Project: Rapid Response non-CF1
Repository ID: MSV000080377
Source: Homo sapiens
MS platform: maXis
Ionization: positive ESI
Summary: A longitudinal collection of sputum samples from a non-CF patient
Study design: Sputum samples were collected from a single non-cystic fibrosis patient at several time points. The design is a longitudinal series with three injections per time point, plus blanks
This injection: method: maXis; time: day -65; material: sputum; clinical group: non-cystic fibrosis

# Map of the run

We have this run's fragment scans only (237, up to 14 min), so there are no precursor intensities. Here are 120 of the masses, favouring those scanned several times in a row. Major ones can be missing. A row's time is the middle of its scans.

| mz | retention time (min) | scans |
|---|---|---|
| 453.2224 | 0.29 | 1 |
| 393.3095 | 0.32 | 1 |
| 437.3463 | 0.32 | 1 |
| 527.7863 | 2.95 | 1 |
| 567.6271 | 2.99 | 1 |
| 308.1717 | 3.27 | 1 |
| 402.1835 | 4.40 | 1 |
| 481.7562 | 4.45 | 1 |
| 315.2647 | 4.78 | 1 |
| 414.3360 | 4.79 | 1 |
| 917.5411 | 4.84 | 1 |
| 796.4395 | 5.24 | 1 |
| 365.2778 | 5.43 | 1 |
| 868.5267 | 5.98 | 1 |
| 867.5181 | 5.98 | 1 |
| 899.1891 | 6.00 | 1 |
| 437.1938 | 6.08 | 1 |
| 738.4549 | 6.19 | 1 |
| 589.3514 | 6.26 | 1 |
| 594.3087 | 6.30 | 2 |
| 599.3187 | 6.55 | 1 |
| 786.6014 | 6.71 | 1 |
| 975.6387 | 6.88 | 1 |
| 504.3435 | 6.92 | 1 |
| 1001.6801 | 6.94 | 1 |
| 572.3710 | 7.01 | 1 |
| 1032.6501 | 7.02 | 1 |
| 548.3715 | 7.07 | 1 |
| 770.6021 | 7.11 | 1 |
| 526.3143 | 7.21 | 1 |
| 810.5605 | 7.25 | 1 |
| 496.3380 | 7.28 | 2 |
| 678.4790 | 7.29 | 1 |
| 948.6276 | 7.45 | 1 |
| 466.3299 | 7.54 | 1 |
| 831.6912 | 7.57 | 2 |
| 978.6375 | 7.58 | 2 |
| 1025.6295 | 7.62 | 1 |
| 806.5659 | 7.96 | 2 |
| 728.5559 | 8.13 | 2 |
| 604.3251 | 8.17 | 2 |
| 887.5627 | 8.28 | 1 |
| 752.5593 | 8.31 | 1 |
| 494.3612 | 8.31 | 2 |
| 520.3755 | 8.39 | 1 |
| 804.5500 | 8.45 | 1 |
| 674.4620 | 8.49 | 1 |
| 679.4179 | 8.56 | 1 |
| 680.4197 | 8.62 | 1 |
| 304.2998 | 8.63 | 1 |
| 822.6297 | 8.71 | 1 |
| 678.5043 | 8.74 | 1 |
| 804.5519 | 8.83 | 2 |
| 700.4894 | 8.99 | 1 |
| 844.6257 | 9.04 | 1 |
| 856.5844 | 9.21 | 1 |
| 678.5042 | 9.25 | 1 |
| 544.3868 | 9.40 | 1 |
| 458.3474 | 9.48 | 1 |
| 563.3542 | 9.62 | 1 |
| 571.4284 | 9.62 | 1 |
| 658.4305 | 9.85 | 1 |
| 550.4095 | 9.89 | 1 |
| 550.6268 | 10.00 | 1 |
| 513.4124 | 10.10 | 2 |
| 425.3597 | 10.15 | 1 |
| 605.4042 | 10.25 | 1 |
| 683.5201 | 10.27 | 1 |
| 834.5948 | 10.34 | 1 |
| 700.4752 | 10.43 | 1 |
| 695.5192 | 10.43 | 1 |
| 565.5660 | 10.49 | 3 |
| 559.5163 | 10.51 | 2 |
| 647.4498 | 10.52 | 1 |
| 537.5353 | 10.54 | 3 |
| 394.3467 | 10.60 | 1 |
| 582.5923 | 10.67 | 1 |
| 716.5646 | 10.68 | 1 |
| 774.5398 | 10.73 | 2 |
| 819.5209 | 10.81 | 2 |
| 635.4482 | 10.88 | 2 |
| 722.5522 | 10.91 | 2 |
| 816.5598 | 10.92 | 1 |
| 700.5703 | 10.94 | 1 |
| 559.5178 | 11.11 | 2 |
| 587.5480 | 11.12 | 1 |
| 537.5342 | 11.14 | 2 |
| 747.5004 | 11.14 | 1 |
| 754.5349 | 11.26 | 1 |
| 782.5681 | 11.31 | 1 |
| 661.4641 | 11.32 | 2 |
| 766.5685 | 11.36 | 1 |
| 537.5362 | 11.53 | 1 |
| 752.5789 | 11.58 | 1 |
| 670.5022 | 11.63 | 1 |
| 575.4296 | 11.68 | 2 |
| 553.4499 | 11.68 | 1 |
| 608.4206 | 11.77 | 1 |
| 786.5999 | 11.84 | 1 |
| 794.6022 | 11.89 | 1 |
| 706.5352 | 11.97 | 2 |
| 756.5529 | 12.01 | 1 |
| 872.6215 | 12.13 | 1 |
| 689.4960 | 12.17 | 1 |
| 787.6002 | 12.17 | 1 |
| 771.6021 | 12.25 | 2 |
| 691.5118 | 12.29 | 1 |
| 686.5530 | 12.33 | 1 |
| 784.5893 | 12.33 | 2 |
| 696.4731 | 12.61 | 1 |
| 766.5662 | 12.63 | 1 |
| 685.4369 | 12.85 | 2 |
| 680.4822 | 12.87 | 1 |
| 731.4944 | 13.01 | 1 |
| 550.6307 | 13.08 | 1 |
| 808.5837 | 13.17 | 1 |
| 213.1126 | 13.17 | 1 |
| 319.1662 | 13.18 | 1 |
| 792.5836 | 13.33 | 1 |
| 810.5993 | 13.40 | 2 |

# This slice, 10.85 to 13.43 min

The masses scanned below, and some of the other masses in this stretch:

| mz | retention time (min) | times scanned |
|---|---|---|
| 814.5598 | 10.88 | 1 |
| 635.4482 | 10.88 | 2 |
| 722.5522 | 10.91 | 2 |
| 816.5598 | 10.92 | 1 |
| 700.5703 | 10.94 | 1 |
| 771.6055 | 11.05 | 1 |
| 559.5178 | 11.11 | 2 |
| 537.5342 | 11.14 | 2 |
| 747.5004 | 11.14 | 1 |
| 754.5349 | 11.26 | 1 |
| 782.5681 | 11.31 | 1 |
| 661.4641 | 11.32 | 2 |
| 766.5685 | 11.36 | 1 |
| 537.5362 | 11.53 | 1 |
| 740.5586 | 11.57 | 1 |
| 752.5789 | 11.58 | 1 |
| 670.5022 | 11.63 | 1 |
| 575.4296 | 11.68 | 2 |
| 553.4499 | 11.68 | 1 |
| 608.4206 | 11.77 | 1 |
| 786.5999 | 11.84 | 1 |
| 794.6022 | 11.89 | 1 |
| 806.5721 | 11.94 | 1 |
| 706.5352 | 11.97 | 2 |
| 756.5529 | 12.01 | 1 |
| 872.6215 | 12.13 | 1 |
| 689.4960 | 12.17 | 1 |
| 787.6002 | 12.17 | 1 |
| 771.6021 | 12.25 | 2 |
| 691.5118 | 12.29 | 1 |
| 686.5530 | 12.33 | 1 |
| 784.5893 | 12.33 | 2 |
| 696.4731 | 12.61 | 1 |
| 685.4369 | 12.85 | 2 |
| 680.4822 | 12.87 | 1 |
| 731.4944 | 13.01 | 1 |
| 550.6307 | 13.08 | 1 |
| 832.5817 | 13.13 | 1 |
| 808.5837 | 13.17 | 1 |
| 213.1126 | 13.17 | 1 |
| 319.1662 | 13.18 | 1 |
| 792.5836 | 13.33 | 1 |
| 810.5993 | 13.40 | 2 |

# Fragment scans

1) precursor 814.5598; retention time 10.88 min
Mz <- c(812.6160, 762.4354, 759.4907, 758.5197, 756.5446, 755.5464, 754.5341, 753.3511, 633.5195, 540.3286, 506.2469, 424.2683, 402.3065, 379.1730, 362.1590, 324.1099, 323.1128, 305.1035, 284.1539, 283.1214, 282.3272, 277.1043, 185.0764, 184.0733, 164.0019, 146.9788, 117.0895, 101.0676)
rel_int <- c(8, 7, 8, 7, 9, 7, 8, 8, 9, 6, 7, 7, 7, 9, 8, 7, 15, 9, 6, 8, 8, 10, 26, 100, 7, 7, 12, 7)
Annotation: Best ion formula, uncertain: C44H81NO10P+.
Fragment ions: 277.1043: C8H22O8P+; 323.1128: C16H19O7+; 424.2683: C23H38NO6+; 540.3286: C25H51NO9P+; 754.5341: C42H77NO8P+ loss of C2H4O2

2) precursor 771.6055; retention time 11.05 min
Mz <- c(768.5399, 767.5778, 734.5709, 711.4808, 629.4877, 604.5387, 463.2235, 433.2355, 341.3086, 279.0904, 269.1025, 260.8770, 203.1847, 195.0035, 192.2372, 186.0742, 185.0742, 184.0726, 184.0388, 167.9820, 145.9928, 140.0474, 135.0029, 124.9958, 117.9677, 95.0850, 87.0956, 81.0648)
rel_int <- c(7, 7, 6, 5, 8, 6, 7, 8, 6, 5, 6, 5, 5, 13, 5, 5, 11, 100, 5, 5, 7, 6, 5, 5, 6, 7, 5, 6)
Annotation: Probably SM 38:3;O3, C43H83N2O7P, as [M+H]+.
Fragment ions: 95.0850: C7H11+; 117.9677: C2HNO3P+; 140.0474: C3H11NO3P+; 184.0388: C11H6NO2+; 433.2355: C21H38O7P+; 629.4877: C36H70O6P+

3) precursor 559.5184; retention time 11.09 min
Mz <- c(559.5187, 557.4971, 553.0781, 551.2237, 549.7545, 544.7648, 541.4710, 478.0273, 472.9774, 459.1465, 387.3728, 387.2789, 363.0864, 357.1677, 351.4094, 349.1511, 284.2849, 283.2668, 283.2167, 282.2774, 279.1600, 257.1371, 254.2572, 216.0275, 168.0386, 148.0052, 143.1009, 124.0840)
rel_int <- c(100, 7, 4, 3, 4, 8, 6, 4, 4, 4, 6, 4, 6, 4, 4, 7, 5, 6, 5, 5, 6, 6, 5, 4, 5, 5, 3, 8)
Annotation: Ion formula C34H68N2NaO2+; adduct and structure open. This ion alone may not settle the call.

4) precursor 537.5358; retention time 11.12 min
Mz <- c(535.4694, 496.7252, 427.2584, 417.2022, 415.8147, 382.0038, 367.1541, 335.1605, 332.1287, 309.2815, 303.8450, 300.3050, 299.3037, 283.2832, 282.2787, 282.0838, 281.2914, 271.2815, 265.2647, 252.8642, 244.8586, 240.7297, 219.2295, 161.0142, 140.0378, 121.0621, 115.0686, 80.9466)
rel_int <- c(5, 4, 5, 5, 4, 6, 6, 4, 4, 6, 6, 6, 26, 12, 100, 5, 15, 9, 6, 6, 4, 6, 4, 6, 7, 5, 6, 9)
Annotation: Tentatively N-[2-(hexadecanoylamino)ethyl]hexadecanamide, CCCCCCCCCCCCCCCC(=O)NCCNC(=O)CCCCCCCCCCCCCCC or a related isomer (C34H68N2O2, [M+H]+). Class: Fatty Acyls.
Fragment ions: 265.2647: C17H33N2+; 282.2787: C18H36NO+; 299.3037: C18H39N2O+

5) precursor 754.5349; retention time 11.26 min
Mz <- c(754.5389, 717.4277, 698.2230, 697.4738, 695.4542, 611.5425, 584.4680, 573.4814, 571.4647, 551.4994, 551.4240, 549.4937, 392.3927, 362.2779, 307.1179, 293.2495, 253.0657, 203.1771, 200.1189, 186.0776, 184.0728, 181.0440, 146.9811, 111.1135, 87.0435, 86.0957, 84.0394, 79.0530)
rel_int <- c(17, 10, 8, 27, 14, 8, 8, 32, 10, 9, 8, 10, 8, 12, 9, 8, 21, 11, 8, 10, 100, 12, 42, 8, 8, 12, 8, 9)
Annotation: Best ion formula, uncertain: C42H77NO8P+.
Fragment ions: 86.0957: C5H12N+; 87.0435: C4H7O2+; 551.4240: C33H60O4P+; 551.4994: C35H67O4+; 584.4680: C37H62NO4+; 611.5425: C41H71O3+; 754.5389: C42H77NO8P+ (precursor)

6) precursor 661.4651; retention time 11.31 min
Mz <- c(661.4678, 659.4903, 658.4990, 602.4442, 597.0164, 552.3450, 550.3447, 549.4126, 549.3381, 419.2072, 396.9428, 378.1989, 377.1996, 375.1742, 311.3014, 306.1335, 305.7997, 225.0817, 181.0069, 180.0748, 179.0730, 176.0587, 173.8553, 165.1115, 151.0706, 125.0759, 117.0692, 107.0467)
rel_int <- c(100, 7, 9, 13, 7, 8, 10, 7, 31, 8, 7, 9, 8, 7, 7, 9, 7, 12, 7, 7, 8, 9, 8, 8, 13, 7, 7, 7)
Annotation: Best ion formula, uncertain: C37H66NaO8+. This ion alone may not settle the call.

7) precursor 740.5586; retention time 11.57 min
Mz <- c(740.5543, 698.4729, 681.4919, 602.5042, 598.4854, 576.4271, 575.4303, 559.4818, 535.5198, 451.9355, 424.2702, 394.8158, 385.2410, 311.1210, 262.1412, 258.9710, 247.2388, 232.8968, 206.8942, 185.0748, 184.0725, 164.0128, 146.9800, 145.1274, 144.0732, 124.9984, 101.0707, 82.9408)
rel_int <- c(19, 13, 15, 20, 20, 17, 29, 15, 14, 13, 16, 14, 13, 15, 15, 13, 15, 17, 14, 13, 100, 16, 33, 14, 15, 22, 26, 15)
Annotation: Probably PC O-34:4, C42H78NO7P, as [M+H]+.

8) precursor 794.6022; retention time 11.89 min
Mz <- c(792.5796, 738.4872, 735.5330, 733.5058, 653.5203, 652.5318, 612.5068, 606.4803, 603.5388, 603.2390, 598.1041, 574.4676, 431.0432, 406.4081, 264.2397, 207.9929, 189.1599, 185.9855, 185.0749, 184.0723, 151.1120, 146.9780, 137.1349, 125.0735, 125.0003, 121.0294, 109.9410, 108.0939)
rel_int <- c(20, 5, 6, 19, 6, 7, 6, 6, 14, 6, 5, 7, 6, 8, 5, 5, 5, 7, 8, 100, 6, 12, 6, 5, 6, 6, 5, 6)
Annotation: Ion C46H85NO7P+, likely [M+H]+ of C46H84NO7P; structure open.
Fragment ions: 125.0003: C2H6O4P+; 151.1120: C10H15O+; 735.5330: C43H76O7P+ loss of C3H9N

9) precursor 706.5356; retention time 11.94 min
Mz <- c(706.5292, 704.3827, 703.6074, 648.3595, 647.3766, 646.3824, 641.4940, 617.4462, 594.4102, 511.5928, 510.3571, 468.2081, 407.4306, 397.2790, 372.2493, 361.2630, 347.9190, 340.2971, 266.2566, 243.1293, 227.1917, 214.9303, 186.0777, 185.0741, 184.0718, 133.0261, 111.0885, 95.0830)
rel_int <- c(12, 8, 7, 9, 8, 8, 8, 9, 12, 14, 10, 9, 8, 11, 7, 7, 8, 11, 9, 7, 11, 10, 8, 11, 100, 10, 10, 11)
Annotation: Probably PC 30:0, C38H76NO8P, as [M+H]+.
Fragment ions: 372.2493: C16H39NO6P+; 510.3571: C25H53NO7P+; 594.4102: C30H61NO8P+; 706.5292: C38H77NO8P+ (precursor)

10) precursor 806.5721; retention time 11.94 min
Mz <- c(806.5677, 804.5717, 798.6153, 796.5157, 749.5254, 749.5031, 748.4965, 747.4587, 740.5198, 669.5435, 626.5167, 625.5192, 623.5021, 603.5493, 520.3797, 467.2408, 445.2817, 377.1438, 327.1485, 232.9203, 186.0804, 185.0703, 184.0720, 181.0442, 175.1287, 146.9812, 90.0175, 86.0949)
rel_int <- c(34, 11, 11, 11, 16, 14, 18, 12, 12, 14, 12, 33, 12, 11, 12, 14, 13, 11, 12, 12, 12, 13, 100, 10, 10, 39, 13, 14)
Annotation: Ion C46H81NO8P+, likely [M+H]+ of C46H80NO8P; structure open. Class: Glycerophospholipids.
Fragment ions: 90.0175: C2H4NO3+; 467.2408: C24H38NO6P+•; 740.5198: C41H75NO8P+ loss of C5H6; 806.5677: C46H81NO8P+ (precursor)

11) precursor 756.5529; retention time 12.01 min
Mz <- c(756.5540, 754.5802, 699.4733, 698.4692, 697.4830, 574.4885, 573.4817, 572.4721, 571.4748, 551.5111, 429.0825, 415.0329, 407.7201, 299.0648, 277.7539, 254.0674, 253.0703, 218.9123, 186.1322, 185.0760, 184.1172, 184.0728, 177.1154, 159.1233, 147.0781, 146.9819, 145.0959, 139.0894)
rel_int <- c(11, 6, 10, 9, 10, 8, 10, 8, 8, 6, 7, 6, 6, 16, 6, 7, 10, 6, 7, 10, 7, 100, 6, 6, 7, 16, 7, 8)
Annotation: Ion C42H79NO8P+, likely [M+H]+ of C42H78NO8P; structure open. Class: Glycerophospholipids.
Fragment ions: 697.4830: C39H70O8P+ loss of C3H9N; 756.5540: C42H79NO8P+ (precursor)

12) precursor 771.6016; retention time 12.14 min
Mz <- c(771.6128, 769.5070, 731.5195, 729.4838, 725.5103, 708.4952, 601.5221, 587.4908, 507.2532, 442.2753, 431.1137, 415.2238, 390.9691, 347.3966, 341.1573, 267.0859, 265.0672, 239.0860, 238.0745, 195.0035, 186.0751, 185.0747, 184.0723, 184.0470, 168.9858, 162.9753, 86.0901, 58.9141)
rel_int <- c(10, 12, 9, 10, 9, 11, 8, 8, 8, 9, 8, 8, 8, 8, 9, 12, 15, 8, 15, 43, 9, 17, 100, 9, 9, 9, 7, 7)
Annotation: Best ion formula, uncertain: C43H84N2O7P+.

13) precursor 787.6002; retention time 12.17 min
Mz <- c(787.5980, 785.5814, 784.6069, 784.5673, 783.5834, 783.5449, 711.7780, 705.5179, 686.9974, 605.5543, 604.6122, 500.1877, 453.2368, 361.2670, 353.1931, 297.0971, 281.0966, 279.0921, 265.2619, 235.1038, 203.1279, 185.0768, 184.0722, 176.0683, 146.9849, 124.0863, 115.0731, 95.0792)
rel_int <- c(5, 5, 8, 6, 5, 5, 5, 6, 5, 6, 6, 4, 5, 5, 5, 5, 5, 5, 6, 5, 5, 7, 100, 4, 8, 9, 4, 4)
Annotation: Best ion formula, uncertain: C43H84N2O8P+.
Fragment ions: 146.9849: C4H4O4P+; 203.1279: C10H19O4+; 265.2619: C17H33N2+; 453.2368: C19H38N2O8P+; 787.5980: C43H84N2O8P+ (precursor)

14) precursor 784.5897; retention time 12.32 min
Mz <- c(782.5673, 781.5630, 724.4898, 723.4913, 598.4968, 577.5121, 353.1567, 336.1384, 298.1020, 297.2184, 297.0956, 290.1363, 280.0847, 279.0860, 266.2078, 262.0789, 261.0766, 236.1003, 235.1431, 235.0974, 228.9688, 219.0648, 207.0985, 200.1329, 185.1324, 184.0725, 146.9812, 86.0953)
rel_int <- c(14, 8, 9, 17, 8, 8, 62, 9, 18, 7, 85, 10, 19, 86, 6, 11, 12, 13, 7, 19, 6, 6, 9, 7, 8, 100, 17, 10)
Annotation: Best ion formula, uncertain: C44H83NO8P+.

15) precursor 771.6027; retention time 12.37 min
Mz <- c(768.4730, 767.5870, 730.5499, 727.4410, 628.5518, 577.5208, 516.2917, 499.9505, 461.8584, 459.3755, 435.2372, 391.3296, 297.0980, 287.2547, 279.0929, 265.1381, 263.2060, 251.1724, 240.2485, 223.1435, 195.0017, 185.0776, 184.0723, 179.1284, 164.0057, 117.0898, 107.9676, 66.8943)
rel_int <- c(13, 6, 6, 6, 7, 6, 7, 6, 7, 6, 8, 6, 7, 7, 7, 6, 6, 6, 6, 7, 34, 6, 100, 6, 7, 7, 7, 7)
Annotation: Best ion formula, uncertain: C43H84N2O7P+.
Fragment ions: 179.1284: C8H19O4+; 223.1435: C12H19N2O2+; 391.3296: C24H43N2O2+

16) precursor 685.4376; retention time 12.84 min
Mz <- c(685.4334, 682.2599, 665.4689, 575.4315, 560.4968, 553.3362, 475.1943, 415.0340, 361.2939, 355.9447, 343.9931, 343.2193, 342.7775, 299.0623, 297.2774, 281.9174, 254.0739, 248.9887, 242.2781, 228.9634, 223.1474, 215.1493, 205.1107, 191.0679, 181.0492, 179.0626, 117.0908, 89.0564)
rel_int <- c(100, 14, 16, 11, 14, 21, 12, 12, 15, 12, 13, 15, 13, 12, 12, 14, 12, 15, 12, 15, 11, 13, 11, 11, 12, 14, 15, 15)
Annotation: Best ion formula, uncertain: C42H63NaO4P+. This ion alone may not settle the call.

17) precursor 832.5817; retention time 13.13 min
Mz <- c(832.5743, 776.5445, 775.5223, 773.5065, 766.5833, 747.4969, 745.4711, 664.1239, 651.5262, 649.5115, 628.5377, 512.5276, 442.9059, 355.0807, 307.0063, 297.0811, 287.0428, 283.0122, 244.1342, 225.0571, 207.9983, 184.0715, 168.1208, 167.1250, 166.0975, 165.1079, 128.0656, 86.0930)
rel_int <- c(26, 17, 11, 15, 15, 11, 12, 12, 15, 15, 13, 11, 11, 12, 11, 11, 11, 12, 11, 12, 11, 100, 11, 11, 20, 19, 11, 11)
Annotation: Best ion formula, uncertain: C48H83NO8P+.

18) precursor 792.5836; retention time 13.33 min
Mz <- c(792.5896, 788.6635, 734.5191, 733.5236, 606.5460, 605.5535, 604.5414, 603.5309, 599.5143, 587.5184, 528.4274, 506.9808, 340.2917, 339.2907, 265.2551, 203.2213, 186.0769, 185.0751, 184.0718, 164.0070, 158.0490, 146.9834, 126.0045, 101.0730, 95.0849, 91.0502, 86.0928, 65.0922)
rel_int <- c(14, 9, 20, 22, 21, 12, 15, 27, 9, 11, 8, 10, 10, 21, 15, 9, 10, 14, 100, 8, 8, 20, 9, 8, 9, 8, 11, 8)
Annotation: A weak lead: PC O-38:6, C46H82NO7P, [M+H]+.
Fragment ions: 95.0849: C7H11+; 146.9834: C4H4O4P+; 339.2907: C21H39O3+; 603.5309: C39H71O4+; 605.5535: C42H71NO+•; 606.5460: C38H72NO4+; 734.5191: C43H75O7P+•; 792.5896: C46H83NO7P+ (precursor)

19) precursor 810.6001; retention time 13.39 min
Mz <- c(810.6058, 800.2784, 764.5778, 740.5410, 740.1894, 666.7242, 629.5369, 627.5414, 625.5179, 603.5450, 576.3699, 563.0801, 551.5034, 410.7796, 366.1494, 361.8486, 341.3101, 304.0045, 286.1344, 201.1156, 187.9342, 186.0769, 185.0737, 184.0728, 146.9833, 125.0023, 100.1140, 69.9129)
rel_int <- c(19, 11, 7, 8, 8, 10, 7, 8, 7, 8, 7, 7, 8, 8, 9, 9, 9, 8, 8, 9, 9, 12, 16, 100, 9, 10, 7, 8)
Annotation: Probably PC 38:4, C46H84NO8P, as [M+H]+.
Fragment ions: 146.9833: C4H4O4P+; 551.5034: C35H67O4+; 603.5450: C36H76O4P+; 740.5410: C45H75NO5P+; 810.6058: C46H85NO8P+ (precursor)

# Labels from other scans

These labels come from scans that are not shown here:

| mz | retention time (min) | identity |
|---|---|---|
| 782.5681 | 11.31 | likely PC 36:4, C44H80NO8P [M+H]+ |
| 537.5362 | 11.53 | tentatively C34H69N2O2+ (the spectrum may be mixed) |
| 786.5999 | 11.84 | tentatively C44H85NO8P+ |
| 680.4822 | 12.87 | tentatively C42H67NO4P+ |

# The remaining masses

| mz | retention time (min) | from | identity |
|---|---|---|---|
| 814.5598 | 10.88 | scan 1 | tentatively C44H81NO10P+ |
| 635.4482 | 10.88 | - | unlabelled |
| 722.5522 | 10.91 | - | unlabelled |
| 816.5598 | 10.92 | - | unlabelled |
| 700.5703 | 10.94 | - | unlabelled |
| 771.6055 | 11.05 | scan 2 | likely SM 38:3;O3, C43H83N2O7P [M+H]+ |
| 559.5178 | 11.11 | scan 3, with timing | probably [M+Na]+ of the molecule that gives 537.5342 (tentatively N-[2-(hexadecanoylamino)ethyl]hexadecanamide or an isomer), usually a lab contaminant |
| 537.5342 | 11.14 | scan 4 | tentatively N-[2-(hexadecanoylamino)ethyl]hexadecanamide or an isomer, C34H68N2O2 [M+H]+, usually a lab contaminant |
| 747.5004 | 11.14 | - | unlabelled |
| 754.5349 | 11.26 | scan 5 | tentatively C42H77NO8P+ |
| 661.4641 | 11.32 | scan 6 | tentatively C37H66NaO8+ |
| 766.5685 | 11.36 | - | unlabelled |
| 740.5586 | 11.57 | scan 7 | likely PC O-34:4, C42H78NO7P [M+H]+ |
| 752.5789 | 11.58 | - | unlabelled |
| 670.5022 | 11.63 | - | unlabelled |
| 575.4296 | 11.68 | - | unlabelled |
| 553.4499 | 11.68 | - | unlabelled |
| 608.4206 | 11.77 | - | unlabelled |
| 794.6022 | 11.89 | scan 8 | probably C46H84NO7P [M+H]+ |
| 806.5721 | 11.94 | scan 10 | probably C46H80NO8P [M+H]+ |
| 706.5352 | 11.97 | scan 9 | likely PC 30:0, C38H76NO8P [M+H]+ |
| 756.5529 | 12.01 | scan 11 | probably C42H78NO8P [M+H]+ |
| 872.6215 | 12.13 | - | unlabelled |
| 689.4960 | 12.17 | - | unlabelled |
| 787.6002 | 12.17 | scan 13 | tentatively C43H84N2O8P+ |
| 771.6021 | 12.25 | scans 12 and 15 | tentatively C43H84N2O7P+ |
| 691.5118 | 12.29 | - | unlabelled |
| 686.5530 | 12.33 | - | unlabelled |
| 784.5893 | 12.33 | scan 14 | tentatively C44H83NO8P+ |
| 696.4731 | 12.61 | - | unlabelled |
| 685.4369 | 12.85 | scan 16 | tentatively C42H63NaO4P+ |
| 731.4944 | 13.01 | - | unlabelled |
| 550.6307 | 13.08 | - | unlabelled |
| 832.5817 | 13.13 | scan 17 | tentatively C48H83NO8P+ |
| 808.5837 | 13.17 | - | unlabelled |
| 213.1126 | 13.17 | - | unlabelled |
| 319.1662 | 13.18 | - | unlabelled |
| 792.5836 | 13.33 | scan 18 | tentatively PC O-38:6, C46H82NO7P [M+H]+ |
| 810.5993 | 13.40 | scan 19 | likely PC 38:4, C46H84NO8P [M+H]+ |

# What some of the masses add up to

- At 11.14 min, 2 masses probably come from one molecule, tentatively N-[2-(hexadecanoylamino)ethyl]hexadecanamide or an isomer (C34H68N2O2), usually a lab contaminant: 537.5342 [M+H]+ and 559.5178 [M+Na]+.